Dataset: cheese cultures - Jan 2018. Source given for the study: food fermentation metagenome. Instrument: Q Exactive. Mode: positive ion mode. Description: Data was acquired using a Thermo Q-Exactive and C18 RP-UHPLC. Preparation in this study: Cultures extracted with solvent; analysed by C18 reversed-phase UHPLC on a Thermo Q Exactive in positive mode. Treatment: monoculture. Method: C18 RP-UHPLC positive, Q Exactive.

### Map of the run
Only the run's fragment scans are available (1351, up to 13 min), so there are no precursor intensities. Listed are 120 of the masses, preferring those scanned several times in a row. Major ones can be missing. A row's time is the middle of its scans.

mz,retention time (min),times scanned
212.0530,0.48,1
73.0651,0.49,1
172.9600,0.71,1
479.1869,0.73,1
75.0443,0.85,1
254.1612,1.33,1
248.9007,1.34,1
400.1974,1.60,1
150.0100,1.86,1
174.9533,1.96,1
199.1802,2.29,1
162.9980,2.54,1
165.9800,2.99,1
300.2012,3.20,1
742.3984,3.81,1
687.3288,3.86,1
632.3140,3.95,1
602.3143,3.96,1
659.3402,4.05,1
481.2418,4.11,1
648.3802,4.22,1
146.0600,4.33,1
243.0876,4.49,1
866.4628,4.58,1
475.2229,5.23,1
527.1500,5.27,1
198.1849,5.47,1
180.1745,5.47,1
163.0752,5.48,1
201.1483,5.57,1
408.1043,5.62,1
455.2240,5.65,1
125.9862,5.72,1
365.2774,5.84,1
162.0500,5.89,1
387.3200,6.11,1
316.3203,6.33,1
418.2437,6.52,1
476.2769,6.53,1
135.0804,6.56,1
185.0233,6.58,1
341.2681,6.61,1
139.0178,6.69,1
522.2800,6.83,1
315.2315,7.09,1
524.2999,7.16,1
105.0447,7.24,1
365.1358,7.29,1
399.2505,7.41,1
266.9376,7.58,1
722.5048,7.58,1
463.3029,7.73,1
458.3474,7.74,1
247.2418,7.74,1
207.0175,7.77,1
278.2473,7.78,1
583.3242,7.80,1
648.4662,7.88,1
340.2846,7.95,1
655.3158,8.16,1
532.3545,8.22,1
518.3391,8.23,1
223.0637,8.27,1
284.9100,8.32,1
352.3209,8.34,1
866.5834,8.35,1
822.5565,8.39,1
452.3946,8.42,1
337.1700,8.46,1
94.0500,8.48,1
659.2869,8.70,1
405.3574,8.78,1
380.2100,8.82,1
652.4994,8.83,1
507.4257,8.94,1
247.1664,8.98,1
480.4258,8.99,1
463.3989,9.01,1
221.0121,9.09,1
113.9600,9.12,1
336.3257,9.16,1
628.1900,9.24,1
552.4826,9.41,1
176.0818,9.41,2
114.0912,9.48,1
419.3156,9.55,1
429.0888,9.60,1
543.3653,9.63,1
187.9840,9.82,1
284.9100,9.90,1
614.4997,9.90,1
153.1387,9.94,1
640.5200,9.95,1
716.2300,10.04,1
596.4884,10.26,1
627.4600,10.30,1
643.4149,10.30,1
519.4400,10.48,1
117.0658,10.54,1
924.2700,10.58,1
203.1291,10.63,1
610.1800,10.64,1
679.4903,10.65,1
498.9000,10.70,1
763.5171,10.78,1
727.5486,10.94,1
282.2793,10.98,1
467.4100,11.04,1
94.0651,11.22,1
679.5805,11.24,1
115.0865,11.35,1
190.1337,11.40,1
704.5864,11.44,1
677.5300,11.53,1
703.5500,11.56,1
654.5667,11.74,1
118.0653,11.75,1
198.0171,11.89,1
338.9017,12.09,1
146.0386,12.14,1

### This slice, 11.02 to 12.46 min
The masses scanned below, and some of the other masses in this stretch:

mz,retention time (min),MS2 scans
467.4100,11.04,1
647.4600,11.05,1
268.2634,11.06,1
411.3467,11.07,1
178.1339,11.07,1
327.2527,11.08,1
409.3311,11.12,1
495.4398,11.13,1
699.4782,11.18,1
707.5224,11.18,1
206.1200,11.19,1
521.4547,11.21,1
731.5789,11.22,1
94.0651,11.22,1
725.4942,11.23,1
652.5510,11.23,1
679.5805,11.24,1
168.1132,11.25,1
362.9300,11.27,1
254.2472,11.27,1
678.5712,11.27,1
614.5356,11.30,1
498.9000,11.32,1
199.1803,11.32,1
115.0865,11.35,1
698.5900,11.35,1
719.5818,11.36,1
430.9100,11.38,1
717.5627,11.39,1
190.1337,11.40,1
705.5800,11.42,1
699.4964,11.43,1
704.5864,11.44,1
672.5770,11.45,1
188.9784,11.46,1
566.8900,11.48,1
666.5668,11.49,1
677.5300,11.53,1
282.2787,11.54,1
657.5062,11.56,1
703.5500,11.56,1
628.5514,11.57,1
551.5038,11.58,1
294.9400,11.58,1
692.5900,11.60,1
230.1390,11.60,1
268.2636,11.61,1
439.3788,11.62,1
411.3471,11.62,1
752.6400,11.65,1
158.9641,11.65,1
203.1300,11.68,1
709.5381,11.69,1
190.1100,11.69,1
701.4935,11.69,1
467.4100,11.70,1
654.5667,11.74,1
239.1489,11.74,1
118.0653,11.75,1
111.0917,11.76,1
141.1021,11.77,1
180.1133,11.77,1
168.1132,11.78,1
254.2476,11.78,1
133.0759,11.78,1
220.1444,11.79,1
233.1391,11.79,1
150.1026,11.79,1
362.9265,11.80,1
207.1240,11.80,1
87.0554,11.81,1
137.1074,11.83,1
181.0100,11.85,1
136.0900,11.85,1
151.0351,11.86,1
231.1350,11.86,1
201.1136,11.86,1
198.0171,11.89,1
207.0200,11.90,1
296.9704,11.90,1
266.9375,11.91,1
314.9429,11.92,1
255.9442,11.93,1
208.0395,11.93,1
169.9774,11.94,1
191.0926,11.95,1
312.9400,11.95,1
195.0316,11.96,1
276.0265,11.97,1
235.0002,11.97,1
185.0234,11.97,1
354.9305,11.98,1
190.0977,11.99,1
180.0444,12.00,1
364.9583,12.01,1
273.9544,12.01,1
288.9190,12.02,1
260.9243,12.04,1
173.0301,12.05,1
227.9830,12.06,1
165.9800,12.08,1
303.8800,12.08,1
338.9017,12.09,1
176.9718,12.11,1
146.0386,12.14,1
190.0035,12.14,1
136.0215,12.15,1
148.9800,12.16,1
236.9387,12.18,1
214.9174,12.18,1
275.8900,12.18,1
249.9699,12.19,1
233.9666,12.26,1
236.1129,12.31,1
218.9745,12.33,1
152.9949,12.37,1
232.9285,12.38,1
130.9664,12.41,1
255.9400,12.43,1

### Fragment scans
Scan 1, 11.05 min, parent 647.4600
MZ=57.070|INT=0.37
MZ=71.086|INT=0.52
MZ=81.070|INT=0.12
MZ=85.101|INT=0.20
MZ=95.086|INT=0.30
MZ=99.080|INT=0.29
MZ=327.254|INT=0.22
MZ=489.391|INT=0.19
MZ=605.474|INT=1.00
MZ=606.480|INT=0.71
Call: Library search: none. No confident formula. Low-mass fragments fit 99.080 C6H11O+, 95.086 C7H11+, 85.101 C6H13+, 71.086 C5H11+, 57.070 C4H9+.

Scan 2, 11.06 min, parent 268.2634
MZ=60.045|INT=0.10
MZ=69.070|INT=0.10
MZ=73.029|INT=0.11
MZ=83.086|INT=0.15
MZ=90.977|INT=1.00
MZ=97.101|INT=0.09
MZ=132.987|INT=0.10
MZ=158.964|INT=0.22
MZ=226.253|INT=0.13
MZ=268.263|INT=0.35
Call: Best ion formula, uncertain: C17H34NO+. This spectrum alone may not be enough to confirm it. Some main peaks are unassigned, so the spectrum may be mixed.

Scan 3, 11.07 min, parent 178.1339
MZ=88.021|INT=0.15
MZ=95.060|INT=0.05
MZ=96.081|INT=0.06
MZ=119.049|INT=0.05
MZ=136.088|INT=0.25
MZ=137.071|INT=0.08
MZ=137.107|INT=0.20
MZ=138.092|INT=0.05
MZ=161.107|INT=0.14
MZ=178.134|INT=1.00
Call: Best ion formula, uncertain: C10H16N3+. Confidence 0.78.

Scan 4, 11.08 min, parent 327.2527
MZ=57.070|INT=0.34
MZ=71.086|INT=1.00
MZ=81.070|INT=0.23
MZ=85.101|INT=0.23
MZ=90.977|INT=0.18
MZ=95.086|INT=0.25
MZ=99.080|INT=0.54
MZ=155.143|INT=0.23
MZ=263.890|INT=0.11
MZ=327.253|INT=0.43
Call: Best ion formula, uncertain: C19H35O4+. May be an in-source fragment. Confidence 0.84.

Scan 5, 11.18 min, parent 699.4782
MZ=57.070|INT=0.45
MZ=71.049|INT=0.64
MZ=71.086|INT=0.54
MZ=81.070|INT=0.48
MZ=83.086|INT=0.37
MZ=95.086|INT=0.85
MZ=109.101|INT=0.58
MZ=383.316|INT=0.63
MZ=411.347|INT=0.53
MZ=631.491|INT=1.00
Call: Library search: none. No confident formula. Low-mass fragments fit 109.101 C8H13+, 95.086 C7H11+, 81.070 C6H9+, 71.086 C5H11+, 71.049 C4H7O+.

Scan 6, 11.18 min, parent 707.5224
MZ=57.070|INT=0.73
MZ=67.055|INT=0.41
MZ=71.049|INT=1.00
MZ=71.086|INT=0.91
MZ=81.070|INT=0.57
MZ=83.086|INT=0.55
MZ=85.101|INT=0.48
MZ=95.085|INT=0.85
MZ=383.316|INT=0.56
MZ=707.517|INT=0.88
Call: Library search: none. No confident formula. Low-mass fragments fit 95.085 C7H11+, 81.070 C6H9+, 71.086 C5H11+, 71.049 C4H7O+, 57.070 C4H9+.

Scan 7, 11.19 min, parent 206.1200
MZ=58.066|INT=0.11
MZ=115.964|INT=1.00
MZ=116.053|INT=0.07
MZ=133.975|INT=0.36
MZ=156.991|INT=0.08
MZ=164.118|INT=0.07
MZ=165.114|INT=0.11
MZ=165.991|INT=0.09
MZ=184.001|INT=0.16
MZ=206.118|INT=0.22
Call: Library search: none. No confident formula. Low-mass fragments fit 58.066 C3H8N+.

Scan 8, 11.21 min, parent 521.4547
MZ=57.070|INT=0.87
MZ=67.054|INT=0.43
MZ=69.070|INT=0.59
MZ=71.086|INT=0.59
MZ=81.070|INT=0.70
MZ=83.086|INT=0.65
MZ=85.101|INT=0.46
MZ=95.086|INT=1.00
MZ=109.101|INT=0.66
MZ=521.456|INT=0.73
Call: Likely formula C33H62O5 ([M+H-H2O]+, ion C33H61O4+). Confidence 0.92. Class: Glycerolipids.

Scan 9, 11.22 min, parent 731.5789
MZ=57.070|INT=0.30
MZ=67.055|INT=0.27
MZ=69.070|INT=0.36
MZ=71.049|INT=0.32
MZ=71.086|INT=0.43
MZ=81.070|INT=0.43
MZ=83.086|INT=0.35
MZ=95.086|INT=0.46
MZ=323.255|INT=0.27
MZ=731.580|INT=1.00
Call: Best ion formula, uncertain: C43H80NaO7+.

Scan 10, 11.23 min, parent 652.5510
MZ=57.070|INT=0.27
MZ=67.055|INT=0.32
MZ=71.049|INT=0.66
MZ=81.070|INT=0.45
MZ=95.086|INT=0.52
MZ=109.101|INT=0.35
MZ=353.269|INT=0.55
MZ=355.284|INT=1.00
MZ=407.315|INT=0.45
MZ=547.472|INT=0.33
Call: Assigned ions: 407.315 C25H43O4+, 355.284 C21H39O4+, 353.269 C21H37O4+, 95.086 C7H11+, 81.070 C6H9+, 71.049 C4H7O+. Lipid: TG 36:2 (C39H70O6, [M+NH4]+).

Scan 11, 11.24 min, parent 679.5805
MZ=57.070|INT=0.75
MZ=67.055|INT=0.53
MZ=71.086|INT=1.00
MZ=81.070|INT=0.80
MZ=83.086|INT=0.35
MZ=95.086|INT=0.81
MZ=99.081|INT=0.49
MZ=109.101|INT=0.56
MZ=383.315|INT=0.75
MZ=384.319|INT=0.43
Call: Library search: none. No confident formula. Low-mass fragments fit 109.101 C8H13+, 95.086 C7H11+, 81.070 C6H9+, 71.086 C5H11+, 57.070 C4H9+.

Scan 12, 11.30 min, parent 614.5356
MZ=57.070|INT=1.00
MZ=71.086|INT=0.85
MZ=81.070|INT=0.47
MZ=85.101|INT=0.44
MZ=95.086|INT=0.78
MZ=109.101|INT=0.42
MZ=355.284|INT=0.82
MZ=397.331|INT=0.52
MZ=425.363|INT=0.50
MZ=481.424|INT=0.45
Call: Lipid: TG 33:0 (C36H68O6, [M+NH4]+).

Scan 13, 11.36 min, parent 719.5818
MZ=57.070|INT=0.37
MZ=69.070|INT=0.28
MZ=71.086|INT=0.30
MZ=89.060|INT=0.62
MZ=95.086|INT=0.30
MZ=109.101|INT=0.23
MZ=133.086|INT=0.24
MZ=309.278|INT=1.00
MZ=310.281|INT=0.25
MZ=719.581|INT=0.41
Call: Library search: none. No confident formula. Low-mass fragments fit 95.086 C7H11+, 89.060 C4H9O2+, 71.086 C5H11+, 69.070 C5H9+, 57.070 C4H9+.

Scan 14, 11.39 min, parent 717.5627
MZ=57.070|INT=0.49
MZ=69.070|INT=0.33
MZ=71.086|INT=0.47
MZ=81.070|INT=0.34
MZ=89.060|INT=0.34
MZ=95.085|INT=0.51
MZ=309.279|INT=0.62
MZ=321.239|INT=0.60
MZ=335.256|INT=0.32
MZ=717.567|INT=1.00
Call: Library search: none. No confident formula. Low-mass fragments fit 95.085 C7H11+, 89.060 C4H9O2+, 81.070 C6H9+, 71.086 C5H11+, 57.070 C4H9+.

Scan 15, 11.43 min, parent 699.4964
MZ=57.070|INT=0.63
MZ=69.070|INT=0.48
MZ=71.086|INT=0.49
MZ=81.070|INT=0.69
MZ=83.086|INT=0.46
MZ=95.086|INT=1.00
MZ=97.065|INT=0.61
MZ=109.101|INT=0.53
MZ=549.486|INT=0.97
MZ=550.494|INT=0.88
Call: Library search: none. Formula candidates: C39H72O8P+, score 0.78. If right, neutral C39H71O8P, [M+H]+. Low-mass fragments fit 109.101 C8H13+, 97.065 C6H9O+, 95.086 C7H11+, 81.070 C6H9+, 57.070 C4H9+.

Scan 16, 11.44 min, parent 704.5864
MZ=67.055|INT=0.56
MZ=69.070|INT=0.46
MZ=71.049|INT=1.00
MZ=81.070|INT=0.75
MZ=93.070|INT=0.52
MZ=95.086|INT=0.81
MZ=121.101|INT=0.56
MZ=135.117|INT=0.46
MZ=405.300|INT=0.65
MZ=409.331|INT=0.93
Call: Likely formula C43H74O6 ([M+NH4]+, ion C43H78NO6+). Confidence 0.98. Class: Glycerolipids.

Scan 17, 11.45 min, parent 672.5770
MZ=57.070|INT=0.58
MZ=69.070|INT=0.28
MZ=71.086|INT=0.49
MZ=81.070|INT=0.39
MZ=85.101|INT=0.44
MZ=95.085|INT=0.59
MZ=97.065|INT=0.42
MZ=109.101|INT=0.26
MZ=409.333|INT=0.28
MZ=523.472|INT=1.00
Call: Composition C39H78NO7+; not identified further. Confidence 1.00.

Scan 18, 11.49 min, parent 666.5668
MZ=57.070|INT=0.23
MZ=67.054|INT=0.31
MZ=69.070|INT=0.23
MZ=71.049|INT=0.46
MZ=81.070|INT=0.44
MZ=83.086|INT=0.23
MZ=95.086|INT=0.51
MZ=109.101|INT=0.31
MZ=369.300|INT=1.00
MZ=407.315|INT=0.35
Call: Fragments: 369.300 C22H41O4+, 95.086 C7H11+. Likely formula C40H72O6 ([M+NH4]+, ion C40H76NO6+). Confidence 0.99.

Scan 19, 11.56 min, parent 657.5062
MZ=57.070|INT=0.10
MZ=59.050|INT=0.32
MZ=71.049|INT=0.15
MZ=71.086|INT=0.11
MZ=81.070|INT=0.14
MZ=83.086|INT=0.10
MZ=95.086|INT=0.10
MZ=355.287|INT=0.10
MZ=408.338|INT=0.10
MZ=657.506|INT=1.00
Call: Best ion formula, uncertain: C39H70NaO6+.

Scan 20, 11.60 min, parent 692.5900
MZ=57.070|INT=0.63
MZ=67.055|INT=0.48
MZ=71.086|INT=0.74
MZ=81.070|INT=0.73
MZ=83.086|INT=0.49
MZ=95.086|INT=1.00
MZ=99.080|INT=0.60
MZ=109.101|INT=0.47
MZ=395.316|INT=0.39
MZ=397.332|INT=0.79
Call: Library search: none. No confident formula. Low-mass fragments fit 99.080 C6H11O+, 95.086 C7H11+, 81.070 C6H9+, 71.086 C5H11+, 57.070 C4H9+.

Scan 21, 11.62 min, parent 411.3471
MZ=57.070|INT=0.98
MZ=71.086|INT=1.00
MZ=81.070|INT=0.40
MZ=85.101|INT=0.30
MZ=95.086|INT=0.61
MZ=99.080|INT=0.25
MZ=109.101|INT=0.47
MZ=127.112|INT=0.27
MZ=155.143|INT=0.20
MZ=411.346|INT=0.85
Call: Fragment formulas: 95.086 C7H11+, 71.086 C5H11+, 57.070 C4H9+. Composition C25H47O4+; not identified further. Confidence 1.00. Class: Glycerolipids.

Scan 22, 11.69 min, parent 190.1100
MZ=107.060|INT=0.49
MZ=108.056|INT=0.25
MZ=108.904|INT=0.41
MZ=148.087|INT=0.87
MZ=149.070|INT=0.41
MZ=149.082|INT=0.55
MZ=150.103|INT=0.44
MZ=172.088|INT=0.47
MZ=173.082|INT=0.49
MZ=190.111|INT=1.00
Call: Assigned ions: 173.082 C9H9N4+, 150.103 C8H12N3+, 149.082 C7H9N4+, 148.087 C8H10N3+, 108.056 C5H6N3+, 107.060 C6H7N2+. Composition C9H12N5+; not identified further. Confidence 1.00.

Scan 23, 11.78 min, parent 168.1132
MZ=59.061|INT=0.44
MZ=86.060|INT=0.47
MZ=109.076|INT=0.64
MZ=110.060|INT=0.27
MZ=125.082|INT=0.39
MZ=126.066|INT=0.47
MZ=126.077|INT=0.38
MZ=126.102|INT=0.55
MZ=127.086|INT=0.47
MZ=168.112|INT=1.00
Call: Assigned ions: 126.102 C6H12N3+, 109.076 C6H9N2+. Composition C8H14N3O+; not identified further. Confidence 0.99.

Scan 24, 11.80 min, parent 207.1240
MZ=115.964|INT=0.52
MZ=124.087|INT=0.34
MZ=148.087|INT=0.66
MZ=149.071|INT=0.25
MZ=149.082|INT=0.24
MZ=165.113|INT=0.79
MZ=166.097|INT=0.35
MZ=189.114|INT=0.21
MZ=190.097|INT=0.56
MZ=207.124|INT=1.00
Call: Composition C10H15N4O+; not identified further. Confidence 1.00.

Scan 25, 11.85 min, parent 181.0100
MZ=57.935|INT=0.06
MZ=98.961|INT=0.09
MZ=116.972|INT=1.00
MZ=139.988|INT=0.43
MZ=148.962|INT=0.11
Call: Reads as inorganic or metal-containing ion. Confidence 0.80.

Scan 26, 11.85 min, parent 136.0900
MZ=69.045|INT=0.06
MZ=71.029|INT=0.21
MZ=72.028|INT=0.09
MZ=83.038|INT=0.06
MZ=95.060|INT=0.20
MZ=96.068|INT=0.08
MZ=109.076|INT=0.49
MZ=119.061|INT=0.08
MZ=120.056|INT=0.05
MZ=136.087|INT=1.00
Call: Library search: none. No confident formula.

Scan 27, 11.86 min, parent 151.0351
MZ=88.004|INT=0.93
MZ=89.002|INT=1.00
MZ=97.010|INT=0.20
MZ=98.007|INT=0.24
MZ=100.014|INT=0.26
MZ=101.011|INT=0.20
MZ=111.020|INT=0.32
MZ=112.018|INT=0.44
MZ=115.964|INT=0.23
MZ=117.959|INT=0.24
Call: Probably not a sample metabolite as such: magnesium adduct ion, MgC5H7N2O2+. This scan alone may not settle the call. Confidence 0.80.

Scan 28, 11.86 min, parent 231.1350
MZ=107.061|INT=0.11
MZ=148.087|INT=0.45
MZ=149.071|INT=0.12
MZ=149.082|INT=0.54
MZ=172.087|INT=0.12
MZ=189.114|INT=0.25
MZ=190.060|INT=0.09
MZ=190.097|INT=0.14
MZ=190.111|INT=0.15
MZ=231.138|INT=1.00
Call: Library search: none. Formula candidates: C11H15N6+, score 0.61. Low-mass fragments fit 148.087 C8H10N3+.

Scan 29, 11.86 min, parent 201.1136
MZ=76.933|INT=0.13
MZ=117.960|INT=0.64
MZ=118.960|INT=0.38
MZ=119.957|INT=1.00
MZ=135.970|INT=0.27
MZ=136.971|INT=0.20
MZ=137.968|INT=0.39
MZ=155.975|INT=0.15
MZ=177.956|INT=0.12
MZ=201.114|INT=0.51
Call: Reads as inorganic or metal-containing ion. Confidence 0.80.

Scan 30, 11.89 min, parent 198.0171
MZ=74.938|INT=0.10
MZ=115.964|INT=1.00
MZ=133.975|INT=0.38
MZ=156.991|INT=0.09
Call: Reads as inorganic or metal-containing ion. Confidence 0.80.

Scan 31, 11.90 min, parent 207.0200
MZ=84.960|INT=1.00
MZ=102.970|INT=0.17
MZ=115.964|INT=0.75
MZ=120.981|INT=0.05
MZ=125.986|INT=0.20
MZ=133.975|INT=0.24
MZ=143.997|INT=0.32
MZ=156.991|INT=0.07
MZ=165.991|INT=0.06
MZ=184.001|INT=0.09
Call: Reads as inorganic or metal-containing ion. Confidence 0.80.

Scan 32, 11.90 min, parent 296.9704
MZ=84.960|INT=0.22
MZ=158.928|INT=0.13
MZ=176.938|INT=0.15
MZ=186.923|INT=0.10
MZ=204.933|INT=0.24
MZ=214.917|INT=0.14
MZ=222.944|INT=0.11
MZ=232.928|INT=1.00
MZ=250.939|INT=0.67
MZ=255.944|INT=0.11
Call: Reads as inorganic or metal-containing ion. Confidence 0.80.

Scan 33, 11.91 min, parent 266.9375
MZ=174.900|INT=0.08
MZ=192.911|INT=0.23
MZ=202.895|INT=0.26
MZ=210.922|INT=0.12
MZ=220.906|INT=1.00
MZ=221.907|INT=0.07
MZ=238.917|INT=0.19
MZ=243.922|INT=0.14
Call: Reads as inorganic or metal-containing ion. Confidence 0.80.

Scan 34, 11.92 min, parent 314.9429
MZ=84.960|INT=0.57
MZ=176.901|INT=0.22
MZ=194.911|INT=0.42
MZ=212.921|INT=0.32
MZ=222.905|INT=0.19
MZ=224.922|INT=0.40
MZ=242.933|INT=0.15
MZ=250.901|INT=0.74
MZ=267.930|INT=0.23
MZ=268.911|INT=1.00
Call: Reads as inorganic or metal-containing ion. Confidence 0.80.

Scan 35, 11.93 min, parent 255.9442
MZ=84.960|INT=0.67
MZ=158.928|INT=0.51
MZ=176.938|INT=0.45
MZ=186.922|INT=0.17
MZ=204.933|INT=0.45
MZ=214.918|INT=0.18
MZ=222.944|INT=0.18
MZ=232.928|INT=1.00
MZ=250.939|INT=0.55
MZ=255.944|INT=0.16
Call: Reads as inorganic or metal-containing ion. Confidence 0.80.

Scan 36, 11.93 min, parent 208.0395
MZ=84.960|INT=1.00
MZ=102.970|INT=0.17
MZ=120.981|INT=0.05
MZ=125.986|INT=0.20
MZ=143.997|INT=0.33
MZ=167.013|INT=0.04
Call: Probably not a sample metabolite as such: calcium adduct ion, CaC7H10N3O2+. Confidence 0.80.

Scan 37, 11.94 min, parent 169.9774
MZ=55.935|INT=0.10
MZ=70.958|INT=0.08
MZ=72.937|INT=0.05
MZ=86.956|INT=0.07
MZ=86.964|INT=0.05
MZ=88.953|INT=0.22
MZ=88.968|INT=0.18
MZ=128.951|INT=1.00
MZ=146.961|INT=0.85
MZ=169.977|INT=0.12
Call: Reads as inorganic or metal-containing ion. Confidence 0.80.

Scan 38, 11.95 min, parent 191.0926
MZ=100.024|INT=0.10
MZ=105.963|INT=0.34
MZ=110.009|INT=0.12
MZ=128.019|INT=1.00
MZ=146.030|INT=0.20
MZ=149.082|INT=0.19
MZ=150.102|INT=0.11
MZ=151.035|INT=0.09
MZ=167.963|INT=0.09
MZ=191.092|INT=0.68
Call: Best ion formula, uncertain: C9H11N4O+. This spectrum alone may not be enough to confirm it. Some main peaks are unassigned, so the spectrum may be mixed.

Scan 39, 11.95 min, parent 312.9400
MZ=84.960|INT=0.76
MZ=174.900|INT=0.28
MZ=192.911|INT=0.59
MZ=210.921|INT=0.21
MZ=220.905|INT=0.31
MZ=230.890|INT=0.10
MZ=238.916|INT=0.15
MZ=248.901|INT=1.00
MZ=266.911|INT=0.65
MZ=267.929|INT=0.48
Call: Reads as inorganic or metal-containing ion. Confidence 0.80.

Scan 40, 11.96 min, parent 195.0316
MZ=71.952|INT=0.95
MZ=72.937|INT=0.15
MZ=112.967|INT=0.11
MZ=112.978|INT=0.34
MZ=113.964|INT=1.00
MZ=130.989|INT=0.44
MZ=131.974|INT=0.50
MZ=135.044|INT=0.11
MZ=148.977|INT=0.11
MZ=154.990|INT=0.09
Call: Reads as inorganic or metal-containing ion. Confidence 0.80.

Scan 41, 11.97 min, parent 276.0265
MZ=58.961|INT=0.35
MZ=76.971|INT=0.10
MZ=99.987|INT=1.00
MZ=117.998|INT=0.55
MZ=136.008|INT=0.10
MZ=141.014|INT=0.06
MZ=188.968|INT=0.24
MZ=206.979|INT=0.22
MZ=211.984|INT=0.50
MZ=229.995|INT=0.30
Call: Reads as inorganic or metal-containing ion. Confidence 0.80.

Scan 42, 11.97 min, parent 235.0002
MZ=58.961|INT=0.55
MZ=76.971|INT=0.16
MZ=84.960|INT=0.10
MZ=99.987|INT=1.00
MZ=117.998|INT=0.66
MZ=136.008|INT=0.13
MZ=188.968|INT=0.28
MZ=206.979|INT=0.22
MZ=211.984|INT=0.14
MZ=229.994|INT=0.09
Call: Reads as inorganic or metal-containing ion. Confidence 0.80.

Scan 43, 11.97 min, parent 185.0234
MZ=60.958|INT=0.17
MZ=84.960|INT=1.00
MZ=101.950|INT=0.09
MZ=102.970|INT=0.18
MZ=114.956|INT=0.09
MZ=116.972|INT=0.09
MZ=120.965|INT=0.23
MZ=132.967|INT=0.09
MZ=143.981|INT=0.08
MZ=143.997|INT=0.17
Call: Reads as inorganic or metal-containing ion. Confidence 0.80.

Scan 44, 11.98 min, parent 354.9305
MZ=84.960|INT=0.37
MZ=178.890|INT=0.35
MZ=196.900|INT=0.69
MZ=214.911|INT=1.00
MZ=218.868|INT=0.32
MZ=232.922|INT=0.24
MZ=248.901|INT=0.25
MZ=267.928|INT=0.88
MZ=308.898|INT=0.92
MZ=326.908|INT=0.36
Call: Reads as inorganic or metal-containing ion. Confidence 0.80.

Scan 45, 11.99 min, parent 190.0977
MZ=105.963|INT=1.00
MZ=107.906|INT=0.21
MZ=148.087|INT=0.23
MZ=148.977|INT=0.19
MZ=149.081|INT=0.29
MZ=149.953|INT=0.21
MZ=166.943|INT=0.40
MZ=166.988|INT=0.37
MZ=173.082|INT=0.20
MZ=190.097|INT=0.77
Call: Best ion formula, uncertain: C10H12N3O+. This scan alone may not settle the call. Some main peaks are unassigned, so the spectrum may be mixed.

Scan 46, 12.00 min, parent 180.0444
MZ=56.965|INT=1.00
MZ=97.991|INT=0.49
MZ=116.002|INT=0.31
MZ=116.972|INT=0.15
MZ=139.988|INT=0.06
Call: Probably not a sample metabolite as such: calcium adduct ion, CaC6H10N3O+. Confidence 0.94.

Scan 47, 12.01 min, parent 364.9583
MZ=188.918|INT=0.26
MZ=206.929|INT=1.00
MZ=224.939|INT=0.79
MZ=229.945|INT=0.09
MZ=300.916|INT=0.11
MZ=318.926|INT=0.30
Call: Reads as inorganic or metal-containing ion. Confidence 0.80.

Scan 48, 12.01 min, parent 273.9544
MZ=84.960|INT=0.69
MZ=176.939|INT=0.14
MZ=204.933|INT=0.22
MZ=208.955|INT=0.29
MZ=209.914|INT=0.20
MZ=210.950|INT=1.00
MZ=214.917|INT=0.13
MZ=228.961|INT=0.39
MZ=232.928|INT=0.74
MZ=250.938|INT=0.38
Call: Reads as inorganic or metal-containing ion. Confidence 0.80.

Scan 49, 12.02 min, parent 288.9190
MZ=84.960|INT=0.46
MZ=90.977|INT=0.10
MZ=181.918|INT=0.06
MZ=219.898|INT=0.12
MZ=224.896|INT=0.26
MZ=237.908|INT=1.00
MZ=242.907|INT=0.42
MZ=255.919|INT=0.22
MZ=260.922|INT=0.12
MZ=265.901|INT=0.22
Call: Reads as inorganic or metal-containing ion. Confidence 0.80.

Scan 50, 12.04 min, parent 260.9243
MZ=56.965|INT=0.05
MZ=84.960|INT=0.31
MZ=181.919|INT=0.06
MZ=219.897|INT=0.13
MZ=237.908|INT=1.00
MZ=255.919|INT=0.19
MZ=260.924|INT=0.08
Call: Reads as inorganic or metal-containing ion. Confidence 0.80.

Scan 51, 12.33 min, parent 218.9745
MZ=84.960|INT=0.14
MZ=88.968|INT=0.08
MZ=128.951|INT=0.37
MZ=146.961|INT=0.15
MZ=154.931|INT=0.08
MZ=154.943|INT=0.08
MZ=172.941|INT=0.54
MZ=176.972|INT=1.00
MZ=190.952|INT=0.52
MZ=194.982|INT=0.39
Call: Reads as inorganic or metal-containing ion. Confidence 0.80.

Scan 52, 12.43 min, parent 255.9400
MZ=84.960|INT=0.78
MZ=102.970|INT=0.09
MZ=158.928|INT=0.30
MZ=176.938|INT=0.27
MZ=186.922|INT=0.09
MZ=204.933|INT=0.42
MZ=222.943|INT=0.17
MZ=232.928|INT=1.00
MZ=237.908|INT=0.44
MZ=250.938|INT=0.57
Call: Reads as inorganic or metal-containing ion. Confidence 0.80.

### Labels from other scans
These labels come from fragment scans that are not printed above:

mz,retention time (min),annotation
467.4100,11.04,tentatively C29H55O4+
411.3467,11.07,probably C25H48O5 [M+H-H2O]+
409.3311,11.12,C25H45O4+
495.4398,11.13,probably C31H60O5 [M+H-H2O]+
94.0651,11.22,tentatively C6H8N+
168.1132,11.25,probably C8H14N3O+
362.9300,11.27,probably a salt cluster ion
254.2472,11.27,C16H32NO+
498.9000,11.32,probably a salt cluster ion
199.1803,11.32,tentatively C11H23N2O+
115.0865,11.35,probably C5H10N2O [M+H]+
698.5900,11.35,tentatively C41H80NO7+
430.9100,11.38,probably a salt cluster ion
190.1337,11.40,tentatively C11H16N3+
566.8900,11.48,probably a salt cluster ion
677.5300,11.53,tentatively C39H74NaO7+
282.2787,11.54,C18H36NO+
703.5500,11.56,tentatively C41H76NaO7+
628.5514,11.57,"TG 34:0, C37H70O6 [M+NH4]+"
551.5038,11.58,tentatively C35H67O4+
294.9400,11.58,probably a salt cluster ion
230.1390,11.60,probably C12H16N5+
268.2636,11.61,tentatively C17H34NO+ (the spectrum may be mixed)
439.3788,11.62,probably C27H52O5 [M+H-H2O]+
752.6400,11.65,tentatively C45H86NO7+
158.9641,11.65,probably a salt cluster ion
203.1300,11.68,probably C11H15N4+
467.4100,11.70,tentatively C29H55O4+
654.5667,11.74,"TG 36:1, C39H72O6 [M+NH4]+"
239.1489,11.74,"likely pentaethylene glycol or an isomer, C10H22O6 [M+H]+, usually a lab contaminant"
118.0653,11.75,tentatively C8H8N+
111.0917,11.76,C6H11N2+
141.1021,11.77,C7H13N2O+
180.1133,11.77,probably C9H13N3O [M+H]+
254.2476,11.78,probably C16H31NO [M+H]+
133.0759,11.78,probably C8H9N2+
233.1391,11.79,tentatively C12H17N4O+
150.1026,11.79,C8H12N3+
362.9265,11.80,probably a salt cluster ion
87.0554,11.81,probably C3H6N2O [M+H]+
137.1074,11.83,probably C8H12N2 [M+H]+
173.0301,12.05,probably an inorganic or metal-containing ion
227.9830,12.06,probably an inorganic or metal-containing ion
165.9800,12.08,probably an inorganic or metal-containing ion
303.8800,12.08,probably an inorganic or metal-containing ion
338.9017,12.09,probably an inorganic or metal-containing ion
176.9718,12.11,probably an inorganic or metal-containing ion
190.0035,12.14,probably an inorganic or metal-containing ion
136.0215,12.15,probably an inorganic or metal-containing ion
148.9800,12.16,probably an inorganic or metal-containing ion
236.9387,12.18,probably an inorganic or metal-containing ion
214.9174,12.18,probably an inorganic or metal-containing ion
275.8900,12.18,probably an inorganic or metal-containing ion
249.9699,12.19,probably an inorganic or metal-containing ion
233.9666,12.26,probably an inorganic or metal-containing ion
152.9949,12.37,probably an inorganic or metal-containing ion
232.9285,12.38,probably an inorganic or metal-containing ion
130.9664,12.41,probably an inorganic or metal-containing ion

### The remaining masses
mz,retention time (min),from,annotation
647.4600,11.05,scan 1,no label
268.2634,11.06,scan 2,tentatively C17H34NO+ (the spectrum may be mixed)
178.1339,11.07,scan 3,tentatively C10H16N3+
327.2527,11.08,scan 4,tentatively C19H35O4+
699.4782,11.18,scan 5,no label
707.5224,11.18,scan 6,no label
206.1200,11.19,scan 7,no label
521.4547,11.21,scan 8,probably C33H62O5 [M+H-H2O]+
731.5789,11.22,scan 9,tentatively C43H80NaO7+
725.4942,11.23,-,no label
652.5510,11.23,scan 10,"TG 36:2, C39H70O6 [M+NH4]+"
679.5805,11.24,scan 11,no label
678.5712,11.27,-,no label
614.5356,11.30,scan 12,"TG 33:0, C36H68O6 [M+NH4]+"
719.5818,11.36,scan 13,no label
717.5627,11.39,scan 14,no label
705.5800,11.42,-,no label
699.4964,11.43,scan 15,no label
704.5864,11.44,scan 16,probably C43H74O6 [M+NH4]+
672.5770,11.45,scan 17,C39H78NO7+
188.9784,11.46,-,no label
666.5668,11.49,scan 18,probably C40H72O6 [M+NH4]+
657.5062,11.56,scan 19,tentatively C39H70NaO6+
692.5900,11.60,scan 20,no label
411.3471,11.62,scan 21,C25H47O4+
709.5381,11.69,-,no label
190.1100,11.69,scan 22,C9H12N5+
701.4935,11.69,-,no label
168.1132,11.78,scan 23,C8H14N3O+
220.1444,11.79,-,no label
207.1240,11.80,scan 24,C10H15N4O+
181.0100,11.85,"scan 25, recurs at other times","probably an inorganic or metal-containing ion (perhaps background, or a peak's tail)"
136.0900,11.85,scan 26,no label
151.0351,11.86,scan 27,probably a magnesium adduct ion
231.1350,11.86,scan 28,no label
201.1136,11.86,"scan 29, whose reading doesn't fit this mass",no label
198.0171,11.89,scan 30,probably an inorganic or metal-containing ion
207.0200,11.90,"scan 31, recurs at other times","probably an inorganic or metal-containing ion (perhaps background, or a peak's tail)"
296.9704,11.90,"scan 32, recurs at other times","probably an inorganic or metal-containing ion (perhaps background, or a peak's tail)"
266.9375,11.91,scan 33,probably an inorganic or metal-containing ion
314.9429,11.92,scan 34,probably an inorganic or metal-containing ion
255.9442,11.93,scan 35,probably an inorganic or metal-containing ion
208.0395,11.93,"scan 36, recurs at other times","probably a calcium adduct ion (perhaps background, or a peak's tail)"
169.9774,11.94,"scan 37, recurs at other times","probably an inorganic or metal-containing ion (perhaps background, or a peak's tail)"
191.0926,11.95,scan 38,tentatively C9H11N4O+ (the spectrum may be mixed)
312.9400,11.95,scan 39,probably an inorganic or metal-containing ion
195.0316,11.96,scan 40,probably an inorganic or metal-containing ion
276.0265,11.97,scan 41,probably an inorganic or metal-containing ion
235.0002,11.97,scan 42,probably an inorganic or metal-containing ion
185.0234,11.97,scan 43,probably an inorganic or metal-containing ion
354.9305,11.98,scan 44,probably an inorganic or metal-containing ion
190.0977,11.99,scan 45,tentatively C10H12N3O+ (the spectrum may be mixed)
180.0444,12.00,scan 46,probably a calcium adduct ion
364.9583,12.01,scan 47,probably an inorganic or metal-containing ion
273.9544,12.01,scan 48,probably an inorganic or metal-containing ion
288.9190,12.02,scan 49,probably an inorganic or metal-containing ion
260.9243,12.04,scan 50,probably an inorganic or metal-containing ion
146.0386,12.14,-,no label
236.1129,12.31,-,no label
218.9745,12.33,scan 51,probably an inorganic or metal-containing ion
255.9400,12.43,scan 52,probably an inorganic or metal-containing ion